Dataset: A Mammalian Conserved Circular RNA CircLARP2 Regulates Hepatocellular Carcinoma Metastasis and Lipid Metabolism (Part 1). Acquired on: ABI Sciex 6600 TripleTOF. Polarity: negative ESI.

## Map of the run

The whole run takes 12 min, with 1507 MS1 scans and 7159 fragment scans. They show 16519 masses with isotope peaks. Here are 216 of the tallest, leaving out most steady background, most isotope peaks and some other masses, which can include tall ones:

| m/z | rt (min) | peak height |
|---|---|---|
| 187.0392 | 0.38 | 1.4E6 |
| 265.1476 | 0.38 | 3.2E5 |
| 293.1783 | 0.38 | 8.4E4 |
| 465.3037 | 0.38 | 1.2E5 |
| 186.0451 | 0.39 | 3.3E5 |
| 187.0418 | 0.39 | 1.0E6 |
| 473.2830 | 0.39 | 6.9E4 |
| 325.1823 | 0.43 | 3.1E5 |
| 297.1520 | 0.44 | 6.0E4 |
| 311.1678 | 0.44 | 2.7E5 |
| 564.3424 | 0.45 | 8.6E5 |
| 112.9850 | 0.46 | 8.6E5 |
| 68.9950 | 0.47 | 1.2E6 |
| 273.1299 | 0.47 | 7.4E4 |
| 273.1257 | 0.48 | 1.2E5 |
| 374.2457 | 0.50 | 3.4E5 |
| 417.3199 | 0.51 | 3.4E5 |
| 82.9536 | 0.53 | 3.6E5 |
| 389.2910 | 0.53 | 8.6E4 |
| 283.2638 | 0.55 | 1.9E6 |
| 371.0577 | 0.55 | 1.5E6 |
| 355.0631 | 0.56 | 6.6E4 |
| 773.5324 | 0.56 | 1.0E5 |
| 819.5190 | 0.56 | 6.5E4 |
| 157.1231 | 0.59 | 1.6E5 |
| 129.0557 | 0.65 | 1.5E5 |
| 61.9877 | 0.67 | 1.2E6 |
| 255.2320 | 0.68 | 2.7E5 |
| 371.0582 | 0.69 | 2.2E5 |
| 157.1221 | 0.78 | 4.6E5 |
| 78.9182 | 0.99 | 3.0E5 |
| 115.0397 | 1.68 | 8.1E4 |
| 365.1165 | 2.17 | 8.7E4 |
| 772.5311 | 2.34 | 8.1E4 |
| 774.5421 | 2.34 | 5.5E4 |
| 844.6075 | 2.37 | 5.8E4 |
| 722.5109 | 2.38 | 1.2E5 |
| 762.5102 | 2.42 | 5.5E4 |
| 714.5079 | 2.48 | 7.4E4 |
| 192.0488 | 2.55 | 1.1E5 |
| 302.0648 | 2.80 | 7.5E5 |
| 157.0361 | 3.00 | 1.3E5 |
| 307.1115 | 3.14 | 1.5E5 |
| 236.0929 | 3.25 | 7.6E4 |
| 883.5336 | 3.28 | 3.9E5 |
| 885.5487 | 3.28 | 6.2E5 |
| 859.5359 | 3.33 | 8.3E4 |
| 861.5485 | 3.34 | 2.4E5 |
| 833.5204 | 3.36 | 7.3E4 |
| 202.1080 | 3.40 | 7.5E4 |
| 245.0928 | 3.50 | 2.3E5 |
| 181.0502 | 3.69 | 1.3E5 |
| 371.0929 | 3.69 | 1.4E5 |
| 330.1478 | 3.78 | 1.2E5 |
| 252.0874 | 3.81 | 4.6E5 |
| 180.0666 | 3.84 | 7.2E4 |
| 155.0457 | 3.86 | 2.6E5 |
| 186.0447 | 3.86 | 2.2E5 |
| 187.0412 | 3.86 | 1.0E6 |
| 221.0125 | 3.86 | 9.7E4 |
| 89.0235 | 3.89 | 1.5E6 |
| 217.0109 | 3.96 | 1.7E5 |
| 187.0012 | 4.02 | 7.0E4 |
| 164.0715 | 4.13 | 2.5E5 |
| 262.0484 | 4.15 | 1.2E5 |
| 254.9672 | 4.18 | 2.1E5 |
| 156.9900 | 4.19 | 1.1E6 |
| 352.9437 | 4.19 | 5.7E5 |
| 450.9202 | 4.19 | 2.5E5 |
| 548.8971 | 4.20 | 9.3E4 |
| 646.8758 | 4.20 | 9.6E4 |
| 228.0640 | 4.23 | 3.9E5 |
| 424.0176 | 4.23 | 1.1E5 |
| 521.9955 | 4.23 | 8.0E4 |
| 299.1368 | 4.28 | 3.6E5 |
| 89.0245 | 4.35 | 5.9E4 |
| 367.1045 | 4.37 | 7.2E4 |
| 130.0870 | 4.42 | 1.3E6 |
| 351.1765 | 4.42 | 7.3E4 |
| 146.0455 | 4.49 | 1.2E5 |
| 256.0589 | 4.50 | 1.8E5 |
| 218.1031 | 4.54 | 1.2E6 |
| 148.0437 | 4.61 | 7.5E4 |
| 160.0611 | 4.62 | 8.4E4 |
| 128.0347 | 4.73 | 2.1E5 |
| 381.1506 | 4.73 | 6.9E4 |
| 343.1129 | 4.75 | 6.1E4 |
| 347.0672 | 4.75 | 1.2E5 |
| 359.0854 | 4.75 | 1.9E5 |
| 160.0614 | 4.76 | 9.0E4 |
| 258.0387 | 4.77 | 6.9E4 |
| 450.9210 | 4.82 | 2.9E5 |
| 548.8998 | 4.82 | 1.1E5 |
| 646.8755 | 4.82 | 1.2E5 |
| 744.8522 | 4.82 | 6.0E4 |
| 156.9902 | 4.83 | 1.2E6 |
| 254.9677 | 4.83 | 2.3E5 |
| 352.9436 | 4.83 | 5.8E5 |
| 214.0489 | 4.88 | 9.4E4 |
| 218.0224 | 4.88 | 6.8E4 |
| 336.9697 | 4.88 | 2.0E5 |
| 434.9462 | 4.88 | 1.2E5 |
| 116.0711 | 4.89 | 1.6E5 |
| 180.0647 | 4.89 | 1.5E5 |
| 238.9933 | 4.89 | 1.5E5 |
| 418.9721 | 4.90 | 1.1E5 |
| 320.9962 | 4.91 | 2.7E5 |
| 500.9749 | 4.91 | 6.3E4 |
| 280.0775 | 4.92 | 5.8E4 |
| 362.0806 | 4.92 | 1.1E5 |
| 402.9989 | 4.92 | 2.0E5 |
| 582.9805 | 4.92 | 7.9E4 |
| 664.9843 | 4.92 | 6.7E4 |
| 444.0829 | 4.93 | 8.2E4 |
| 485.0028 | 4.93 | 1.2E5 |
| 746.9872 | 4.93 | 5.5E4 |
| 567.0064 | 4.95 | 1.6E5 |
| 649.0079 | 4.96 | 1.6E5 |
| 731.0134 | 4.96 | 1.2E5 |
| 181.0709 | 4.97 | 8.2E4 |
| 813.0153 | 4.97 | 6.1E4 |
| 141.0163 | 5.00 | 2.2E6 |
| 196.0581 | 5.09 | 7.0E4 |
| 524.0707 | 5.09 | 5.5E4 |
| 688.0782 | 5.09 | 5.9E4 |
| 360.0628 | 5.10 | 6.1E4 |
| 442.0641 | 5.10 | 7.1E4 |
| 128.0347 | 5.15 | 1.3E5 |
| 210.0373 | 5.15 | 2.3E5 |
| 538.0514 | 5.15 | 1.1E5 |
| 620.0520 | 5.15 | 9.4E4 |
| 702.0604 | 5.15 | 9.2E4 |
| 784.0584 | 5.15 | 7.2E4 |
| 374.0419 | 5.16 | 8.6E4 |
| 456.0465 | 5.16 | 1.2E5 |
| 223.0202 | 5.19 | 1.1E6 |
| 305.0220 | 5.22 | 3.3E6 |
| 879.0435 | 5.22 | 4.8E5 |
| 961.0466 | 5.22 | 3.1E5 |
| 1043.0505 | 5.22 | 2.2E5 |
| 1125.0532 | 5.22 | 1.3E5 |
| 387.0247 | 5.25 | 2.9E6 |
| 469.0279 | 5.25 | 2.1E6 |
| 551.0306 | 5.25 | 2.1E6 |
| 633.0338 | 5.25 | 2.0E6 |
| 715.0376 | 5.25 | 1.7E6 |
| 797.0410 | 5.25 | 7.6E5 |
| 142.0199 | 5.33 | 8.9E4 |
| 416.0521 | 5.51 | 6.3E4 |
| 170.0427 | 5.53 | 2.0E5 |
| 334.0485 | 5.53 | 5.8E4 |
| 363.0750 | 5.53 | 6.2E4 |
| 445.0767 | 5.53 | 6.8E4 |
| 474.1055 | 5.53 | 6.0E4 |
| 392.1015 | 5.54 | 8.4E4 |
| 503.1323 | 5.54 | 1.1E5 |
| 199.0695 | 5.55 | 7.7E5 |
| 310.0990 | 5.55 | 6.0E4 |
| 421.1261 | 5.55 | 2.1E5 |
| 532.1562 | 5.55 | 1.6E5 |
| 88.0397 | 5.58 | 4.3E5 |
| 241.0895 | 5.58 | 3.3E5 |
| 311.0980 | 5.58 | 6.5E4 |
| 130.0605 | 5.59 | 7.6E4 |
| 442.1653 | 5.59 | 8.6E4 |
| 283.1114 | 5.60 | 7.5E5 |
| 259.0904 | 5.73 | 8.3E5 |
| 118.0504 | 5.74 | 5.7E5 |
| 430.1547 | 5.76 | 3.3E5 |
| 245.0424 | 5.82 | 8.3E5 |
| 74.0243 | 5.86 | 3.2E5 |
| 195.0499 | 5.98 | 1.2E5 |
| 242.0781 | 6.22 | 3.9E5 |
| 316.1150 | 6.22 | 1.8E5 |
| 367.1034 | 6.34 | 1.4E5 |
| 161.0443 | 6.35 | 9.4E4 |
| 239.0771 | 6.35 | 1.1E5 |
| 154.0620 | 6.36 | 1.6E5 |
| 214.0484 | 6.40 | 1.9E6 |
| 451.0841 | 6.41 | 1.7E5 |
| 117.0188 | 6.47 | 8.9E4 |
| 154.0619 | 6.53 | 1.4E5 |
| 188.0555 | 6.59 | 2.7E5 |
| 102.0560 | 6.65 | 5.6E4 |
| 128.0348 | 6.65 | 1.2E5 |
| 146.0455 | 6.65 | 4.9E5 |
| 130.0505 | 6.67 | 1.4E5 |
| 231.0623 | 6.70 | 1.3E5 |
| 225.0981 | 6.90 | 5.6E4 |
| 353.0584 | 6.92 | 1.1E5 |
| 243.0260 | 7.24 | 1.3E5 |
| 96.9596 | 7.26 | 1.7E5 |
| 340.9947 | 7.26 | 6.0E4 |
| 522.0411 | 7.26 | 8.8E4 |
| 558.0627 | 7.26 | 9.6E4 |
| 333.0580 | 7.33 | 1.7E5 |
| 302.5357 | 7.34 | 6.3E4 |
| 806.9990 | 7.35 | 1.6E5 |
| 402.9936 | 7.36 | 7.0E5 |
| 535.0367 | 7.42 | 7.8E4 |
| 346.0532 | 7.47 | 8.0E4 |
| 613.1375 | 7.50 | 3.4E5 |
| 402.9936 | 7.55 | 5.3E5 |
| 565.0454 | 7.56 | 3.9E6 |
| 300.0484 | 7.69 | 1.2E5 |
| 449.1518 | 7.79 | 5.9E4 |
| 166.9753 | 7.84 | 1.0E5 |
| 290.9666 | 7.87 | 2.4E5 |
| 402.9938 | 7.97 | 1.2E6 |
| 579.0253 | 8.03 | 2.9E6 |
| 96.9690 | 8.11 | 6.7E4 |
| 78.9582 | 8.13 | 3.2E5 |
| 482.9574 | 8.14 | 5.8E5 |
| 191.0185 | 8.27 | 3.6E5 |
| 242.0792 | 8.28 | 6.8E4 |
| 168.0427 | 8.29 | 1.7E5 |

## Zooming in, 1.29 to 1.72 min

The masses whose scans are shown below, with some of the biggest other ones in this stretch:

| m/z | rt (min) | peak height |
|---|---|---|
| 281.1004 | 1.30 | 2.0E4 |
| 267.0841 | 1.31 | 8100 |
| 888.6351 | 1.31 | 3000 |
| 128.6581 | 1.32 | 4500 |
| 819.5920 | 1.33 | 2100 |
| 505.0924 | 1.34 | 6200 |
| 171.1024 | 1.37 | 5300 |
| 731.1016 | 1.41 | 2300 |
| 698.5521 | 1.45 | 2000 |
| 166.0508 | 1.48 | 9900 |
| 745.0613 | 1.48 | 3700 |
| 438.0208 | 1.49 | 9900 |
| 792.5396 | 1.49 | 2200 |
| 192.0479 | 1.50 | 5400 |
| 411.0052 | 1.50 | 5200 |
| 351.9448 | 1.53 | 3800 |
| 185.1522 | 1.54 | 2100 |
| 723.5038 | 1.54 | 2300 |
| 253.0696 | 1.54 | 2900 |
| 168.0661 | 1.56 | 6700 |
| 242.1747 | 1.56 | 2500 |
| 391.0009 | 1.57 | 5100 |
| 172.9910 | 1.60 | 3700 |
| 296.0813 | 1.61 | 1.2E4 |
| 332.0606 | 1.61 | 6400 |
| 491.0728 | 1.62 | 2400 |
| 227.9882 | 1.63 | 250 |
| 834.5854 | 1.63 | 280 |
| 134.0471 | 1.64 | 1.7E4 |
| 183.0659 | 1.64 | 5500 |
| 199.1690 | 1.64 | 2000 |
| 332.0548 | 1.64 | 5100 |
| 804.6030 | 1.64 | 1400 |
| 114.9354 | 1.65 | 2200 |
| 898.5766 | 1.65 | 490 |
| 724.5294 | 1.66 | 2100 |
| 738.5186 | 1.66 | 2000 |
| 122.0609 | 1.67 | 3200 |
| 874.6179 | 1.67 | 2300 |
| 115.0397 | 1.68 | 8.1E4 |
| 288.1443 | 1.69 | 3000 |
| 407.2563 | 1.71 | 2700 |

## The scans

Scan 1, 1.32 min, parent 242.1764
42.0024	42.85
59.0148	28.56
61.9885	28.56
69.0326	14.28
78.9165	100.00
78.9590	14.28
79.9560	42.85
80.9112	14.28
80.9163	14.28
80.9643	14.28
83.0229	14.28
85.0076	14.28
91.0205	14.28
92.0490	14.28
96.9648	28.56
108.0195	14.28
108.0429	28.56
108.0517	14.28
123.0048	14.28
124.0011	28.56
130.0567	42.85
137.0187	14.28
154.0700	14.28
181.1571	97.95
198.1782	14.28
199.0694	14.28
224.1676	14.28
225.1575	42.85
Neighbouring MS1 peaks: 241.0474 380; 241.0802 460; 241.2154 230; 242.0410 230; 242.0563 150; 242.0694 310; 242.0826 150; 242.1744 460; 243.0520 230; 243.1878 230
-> Composition C13H24NO3-; not identified further. This scan alone may not settle the call. Some main peaks are unassigned, so the spectrum may be mixed. The spectrum may be mixed.

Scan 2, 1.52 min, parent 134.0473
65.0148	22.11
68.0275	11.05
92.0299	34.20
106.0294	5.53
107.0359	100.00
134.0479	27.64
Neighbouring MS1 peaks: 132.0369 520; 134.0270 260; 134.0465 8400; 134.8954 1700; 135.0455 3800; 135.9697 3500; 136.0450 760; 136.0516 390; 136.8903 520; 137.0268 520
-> [M-H]- of C5H5N5; probably Adenine, Nc1nc[nH]c2ncnc1-2 or a near isomer. Confidence 0.70.
Peaks: 134.0479 = C5H4N5- precursor | 107.0359 = C4H3N4- (loss of HCN) | 65.0148 = C3HN2- (loss of C2H3N3)
Possible structures for C5H5N5 [M-H]- (probability): Adenine, Nc1nc[nH]c2ncnc1-2, p=0.49 | other, p=0.51

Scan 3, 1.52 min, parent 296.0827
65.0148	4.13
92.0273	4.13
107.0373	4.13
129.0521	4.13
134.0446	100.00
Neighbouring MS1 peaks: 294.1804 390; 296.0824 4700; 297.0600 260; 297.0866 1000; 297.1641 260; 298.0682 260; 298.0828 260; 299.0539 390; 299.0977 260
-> Tentatively 5'-methylthioadenosine, CSCC1OC(n2cnc3c(N)ncnc32)C(O)C1O (C11H15N5O3S, [M-H]-). Confidence 0.52.
Peaks: 65.0148 = C3HN2-
Possible structures for C11H15N5O3S [M-H]- (probability): 5'-methylthioadenosine, CSCC1OC(n2cnc3c(N)ncnc32)C(O)C1O, p=0.52 | other, p=0.48

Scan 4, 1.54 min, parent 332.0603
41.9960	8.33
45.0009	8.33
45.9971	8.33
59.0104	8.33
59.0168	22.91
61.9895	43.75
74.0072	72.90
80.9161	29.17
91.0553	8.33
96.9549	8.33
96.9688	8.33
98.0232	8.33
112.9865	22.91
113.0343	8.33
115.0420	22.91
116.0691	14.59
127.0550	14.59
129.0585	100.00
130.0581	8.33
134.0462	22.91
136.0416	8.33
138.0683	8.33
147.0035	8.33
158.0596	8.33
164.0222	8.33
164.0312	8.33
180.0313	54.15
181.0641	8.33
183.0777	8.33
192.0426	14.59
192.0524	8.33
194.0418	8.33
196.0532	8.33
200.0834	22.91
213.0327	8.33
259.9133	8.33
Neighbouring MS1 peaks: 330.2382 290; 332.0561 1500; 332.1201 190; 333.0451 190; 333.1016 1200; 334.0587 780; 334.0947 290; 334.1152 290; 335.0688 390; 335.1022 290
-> Tentative composition C11H15ClN5O3S-. This ion alone may not settle the call. Confidence 0.61.
Peaks: 194.0418 = C7H13ClNOS- (loss of C4H2N4O2) | 183.0777 = C8H11N2O3- (loss of C3H4ClN3S) | 164.0312 = C6H11ClNS- (loss of C5H4N4O3) | 147.0035 = C6H8ClS- (loss of C5H7N5O3) | 134.0462 = C5H4N5- (loss of C6H11ClO3S) | 113.0343 = C4H5N2O2- | 96.9688 = CH2ClO3- | 91.0553 = C7H7- | 74.0072 = C2H4NS-

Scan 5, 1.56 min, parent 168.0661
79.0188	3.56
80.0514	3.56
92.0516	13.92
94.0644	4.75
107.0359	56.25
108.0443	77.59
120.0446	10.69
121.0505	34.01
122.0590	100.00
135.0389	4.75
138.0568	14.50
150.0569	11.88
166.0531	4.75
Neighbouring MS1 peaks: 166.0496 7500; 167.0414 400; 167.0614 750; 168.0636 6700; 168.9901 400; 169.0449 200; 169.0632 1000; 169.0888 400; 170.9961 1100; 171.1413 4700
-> Neutral formula C8H11NO3 ([M-H]-); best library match pyridoxine, SMILES Cc1ncc(CO)c(CO)c1O.
Peaks: 150.0569 = C8H8NO2- (loss of H2O) | 138.0568 = C7H8NO2- (loss of CH2O) | 120.0446 = C7H6NO- (loss of CH4O2) | 108.0443 = C6H6NO- (loss of C2H4O2) | 94.0644 = C6H8N- (loss of C2H2O3) | 92.0516 = C6H6N- (loss of C2H4O3) | 80.0514 = C5H6N- (loss of C3H4O3)

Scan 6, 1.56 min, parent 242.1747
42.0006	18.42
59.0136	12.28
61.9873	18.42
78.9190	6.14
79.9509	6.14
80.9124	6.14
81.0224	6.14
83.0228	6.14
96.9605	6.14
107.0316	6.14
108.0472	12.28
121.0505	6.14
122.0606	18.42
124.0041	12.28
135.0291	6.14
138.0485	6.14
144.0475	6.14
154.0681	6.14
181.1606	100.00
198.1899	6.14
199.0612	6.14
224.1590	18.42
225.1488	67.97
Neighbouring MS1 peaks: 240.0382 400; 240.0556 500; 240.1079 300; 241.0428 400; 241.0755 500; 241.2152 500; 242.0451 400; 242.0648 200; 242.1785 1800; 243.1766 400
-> Composition C13H24NO3-; not identified further. Confidence 0.98. Class: Fatty Acyls. This scan alone may not settle the call.
Peaks: 225.1488 = C13H21O3- (loss of NH3) | 181.1606 = C12H21O- (loss of CH3NO2) | 122.0606 = C7H8NO- | 59.0136 = C2H3O2- (loss of C11H21NO)

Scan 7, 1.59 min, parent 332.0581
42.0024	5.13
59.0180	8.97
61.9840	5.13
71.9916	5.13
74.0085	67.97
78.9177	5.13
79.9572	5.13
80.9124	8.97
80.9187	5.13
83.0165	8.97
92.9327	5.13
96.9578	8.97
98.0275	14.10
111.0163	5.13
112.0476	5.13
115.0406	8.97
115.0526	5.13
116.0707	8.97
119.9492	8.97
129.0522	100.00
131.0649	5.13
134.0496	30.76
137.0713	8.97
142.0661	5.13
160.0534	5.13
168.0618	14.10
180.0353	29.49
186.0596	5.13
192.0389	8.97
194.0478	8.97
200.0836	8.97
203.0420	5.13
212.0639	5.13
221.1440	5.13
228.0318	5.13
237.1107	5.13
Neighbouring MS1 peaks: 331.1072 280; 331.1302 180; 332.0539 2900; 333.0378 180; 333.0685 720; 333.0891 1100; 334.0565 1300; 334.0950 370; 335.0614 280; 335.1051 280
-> Composition C11H15ClN5O3S-; not identified further. This ion alone may not settle the call. Some main peaks are unassigned, so the spectrum may be mixed.

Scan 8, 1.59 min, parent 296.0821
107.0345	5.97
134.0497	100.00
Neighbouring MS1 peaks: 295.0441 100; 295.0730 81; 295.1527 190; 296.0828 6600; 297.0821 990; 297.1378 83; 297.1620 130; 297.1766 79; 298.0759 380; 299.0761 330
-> Tentatively 5'-methylthioadenosine, CSCC1OC(n2cnc3c(N)ncnc32)C(O)C1O (C11H15N5O3S, [M-H]-). Confidence 0.52.
Peaks: 107.0345 = C4H3N4- (loss of C7H11NO3S)
Possible structures for C11H15N5O3S [M-H]- (probability): 5'-methylthioadenosine, CSCC1OC(n2cnc3c(N)ncnc32)C(O)C1O, p=0.52 | other, p=0.48

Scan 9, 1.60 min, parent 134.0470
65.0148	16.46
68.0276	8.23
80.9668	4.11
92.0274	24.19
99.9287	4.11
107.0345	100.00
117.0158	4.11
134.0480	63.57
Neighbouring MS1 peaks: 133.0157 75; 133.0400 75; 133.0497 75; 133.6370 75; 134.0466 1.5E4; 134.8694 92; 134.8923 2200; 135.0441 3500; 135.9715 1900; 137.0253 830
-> Tentatively Adenine, Nc1nc[nH]c2ncnc1-2 (C5H5N5, [M-H]-). Confidence 0.52.
Peaks: 134.0480 = C5H4N5- precursor | 107.0345 = C4H3N4- (loss of HCN) | 65.0148 = C3HN2- (loss of C2H3N3)
Possible structures for C5H5N5 [M-H]- (probability): Adenine, Nc1nc[nH]c2ncnc1-2, p=0.52 | other, p=0.48

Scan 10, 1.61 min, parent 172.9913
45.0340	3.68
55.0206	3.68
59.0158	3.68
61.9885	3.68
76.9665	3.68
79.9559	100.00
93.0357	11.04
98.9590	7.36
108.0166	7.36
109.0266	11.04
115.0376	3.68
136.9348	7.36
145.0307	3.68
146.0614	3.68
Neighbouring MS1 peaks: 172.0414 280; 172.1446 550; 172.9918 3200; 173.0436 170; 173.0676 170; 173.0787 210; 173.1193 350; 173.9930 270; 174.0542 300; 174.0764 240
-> Tentative composition C6H5O4S-. The call may need more than this one scan. Confidence 0.63.
Peaks: 93.0357 = C6H5O- (loss of SO3)
Possible structures for C6H6O4S [M-H]- (probability): Phenolsulfonic acid, O=S(=O)(O)c1ccc(O)cc1, p=0.21 | O-phenolsulfonic acid, O=S(=O)(O)c1ccccc1O, p=0.11 | m-Phenolsulfonic acid, O=S(=O)(O)c1cccc(O)c1, p=0.05 | other, p=0.63

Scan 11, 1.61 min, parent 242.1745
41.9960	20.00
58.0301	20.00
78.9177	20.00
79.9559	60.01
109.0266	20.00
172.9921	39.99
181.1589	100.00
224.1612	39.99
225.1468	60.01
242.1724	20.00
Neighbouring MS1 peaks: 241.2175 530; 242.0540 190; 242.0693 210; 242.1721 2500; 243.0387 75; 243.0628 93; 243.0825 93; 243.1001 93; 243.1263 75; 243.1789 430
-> Composition C13H24NO3-; not identified further. This scan alone may not settle the call.

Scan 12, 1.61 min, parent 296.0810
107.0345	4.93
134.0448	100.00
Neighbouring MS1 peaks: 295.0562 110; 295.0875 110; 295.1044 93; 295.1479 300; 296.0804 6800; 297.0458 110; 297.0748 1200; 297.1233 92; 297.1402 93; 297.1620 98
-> Tentatively 5'-methylthioadenosine, CSCC1OC(n2cnc3c(N)ncnc32)C(O)C1O (C11H15N5O3S, [M-H]-). Confidence 0.52.
Peaks: 107.0345 = C4H3N4- (loss of C7H11NO3S)
Possible structures for C11H15N5O3S [M-H]- (probability): 5'-methylthioadenosine, CSCC1OC(n2cnc3c(N)ncnc32)C(O)C1O, p=0.52 | other, p=0.48

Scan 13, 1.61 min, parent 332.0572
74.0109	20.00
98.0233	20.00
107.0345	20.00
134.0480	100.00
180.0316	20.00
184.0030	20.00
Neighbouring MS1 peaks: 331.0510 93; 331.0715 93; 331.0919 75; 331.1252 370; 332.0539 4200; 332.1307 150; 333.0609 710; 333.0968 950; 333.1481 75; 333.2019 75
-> Tentatively 5'-methylthioadenosine, CSCC1OC(n2cnc3c(N)ncnc32)C(O)C1O or a related isomer (C11H15N5O3S, [M+Cl]-). This ion alone may not settle the call. Confidence 0.65.
Peaks: 184.0030 = C5H3ClN5O- (loss of C6H12O2S) | 107.0345 = C4H3N4- | 98.0233 = C4H4NO2-

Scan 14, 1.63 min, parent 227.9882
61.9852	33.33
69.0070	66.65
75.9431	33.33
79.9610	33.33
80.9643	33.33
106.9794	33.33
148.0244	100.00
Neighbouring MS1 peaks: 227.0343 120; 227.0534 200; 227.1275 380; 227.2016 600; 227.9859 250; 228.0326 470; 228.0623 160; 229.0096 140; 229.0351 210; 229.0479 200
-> Reads as inorganic or metal-containing ion. Confidence 0.65. The spectrum may be mixed.

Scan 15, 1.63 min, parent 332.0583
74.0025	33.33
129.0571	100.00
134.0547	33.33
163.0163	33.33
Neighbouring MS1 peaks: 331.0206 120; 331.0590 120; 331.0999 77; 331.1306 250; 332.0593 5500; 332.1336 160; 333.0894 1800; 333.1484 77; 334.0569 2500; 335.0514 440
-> [M+Cl]- of C11H15N5O3S; probably 5'-methylthioadenosine, CSCC1OC(n2cnc3c(N)ncnc32)C(O)C1O or a near isomer. This ion alone may not settle the call. Confidence 0.73.

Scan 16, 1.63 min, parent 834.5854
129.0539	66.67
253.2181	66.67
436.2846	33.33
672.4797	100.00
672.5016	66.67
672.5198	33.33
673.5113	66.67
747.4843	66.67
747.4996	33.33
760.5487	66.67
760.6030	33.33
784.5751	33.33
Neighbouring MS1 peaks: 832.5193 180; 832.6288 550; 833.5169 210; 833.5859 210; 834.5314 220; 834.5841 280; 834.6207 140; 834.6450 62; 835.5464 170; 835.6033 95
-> Tentative composition C44H85NO11P-. This ion alone may not settle the call. Confidence 0.88. The spectrum may be mixed.
Peaks: 784.5751 = C40H83NO11P- (loss of C4H2) | 747.4843 = C39H72O11P- (loss of C5H13N) | 672.4797 = C33H71NO10P- (loss of C11H14O) | 253.2181 = C16H29O2- | 129.0539 = C6H9O3-

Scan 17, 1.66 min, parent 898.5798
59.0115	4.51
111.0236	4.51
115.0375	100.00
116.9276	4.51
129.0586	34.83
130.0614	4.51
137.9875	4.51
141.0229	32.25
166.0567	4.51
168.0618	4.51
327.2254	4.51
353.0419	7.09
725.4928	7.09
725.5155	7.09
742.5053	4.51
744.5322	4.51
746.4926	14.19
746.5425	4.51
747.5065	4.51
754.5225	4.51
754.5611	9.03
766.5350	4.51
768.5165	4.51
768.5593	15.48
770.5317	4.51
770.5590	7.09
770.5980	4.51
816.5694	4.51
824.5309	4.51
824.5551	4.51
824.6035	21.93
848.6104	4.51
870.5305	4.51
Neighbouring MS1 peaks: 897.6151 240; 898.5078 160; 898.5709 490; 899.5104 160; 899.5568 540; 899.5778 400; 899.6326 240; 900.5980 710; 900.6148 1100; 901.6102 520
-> Tentative composition C48H85NO12P-.

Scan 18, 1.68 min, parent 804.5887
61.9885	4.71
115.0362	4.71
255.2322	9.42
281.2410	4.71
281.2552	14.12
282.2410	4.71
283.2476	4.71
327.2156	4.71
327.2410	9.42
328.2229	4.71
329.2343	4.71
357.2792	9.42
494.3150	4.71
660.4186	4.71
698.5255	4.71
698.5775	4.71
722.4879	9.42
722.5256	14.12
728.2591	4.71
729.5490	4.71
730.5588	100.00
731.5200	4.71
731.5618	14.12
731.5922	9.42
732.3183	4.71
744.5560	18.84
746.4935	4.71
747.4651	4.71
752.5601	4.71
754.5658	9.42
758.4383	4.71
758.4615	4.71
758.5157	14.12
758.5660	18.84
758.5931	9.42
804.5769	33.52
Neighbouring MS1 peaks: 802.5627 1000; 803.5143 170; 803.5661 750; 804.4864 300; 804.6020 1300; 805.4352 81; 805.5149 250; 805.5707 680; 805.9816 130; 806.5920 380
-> Tentative composition C47H83NO7P-. This ion alone may not settle the call.

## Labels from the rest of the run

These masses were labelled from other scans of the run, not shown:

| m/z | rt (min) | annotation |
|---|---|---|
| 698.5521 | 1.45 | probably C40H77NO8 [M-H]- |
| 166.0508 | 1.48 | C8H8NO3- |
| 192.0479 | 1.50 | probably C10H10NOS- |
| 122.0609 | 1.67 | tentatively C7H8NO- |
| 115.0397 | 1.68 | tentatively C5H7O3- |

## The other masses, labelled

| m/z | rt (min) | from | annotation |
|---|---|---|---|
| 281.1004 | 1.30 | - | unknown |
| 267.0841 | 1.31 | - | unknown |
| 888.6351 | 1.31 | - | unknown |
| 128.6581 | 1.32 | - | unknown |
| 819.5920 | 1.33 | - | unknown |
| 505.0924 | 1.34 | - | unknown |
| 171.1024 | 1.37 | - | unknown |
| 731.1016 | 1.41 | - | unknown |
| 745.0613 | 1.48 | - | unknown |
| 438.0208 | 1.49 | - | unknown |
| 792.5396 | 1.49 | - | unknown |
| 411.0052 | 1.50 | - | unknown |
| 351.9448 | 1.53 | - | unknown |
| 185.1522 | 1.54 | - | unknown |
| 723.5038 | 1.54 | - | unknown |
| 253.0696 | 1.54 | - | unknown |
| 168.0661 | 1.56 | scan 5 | putatively pyridoxine, C8H11NO3 [M-H]- |
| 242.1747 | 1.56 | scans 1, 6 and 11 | probably C13H24NO3- (the spectrum may be mixed) |
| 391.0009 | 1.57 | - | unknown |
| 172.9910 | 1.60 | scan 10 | tentatively C6H5O4S- |
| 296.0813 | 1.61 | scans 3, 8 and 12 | tentatively 5'-methylthioadenosine, C11H15N5O3S [M-H]- |
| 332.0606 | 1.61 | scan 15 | likely 5'-methylthioadenosine or an isomer, C11H15N5O3S [M+Cl]- |
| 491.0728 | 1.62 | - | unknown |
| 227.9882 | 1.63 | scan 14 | probably an inorganic or metal-containing ion |
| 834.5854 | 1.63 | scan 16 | tentatively C44H85NO11P- (the spectrum may be mixed) |
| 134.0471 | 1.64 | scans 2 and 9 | likely Adenine or an isomer, C5H5N5 [M-H]- |
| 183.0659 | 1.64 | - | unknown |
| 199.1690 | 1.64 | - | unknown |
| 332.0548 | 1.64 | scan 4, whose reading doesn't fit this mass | unknown |
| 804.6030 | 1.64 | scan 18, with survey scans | probably an isotope peak of 802.6075, and not the ion that its scan alone suggests |
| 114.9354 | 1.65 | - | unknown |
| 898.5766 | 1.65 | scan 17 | tentatively C48H85NO12P- |
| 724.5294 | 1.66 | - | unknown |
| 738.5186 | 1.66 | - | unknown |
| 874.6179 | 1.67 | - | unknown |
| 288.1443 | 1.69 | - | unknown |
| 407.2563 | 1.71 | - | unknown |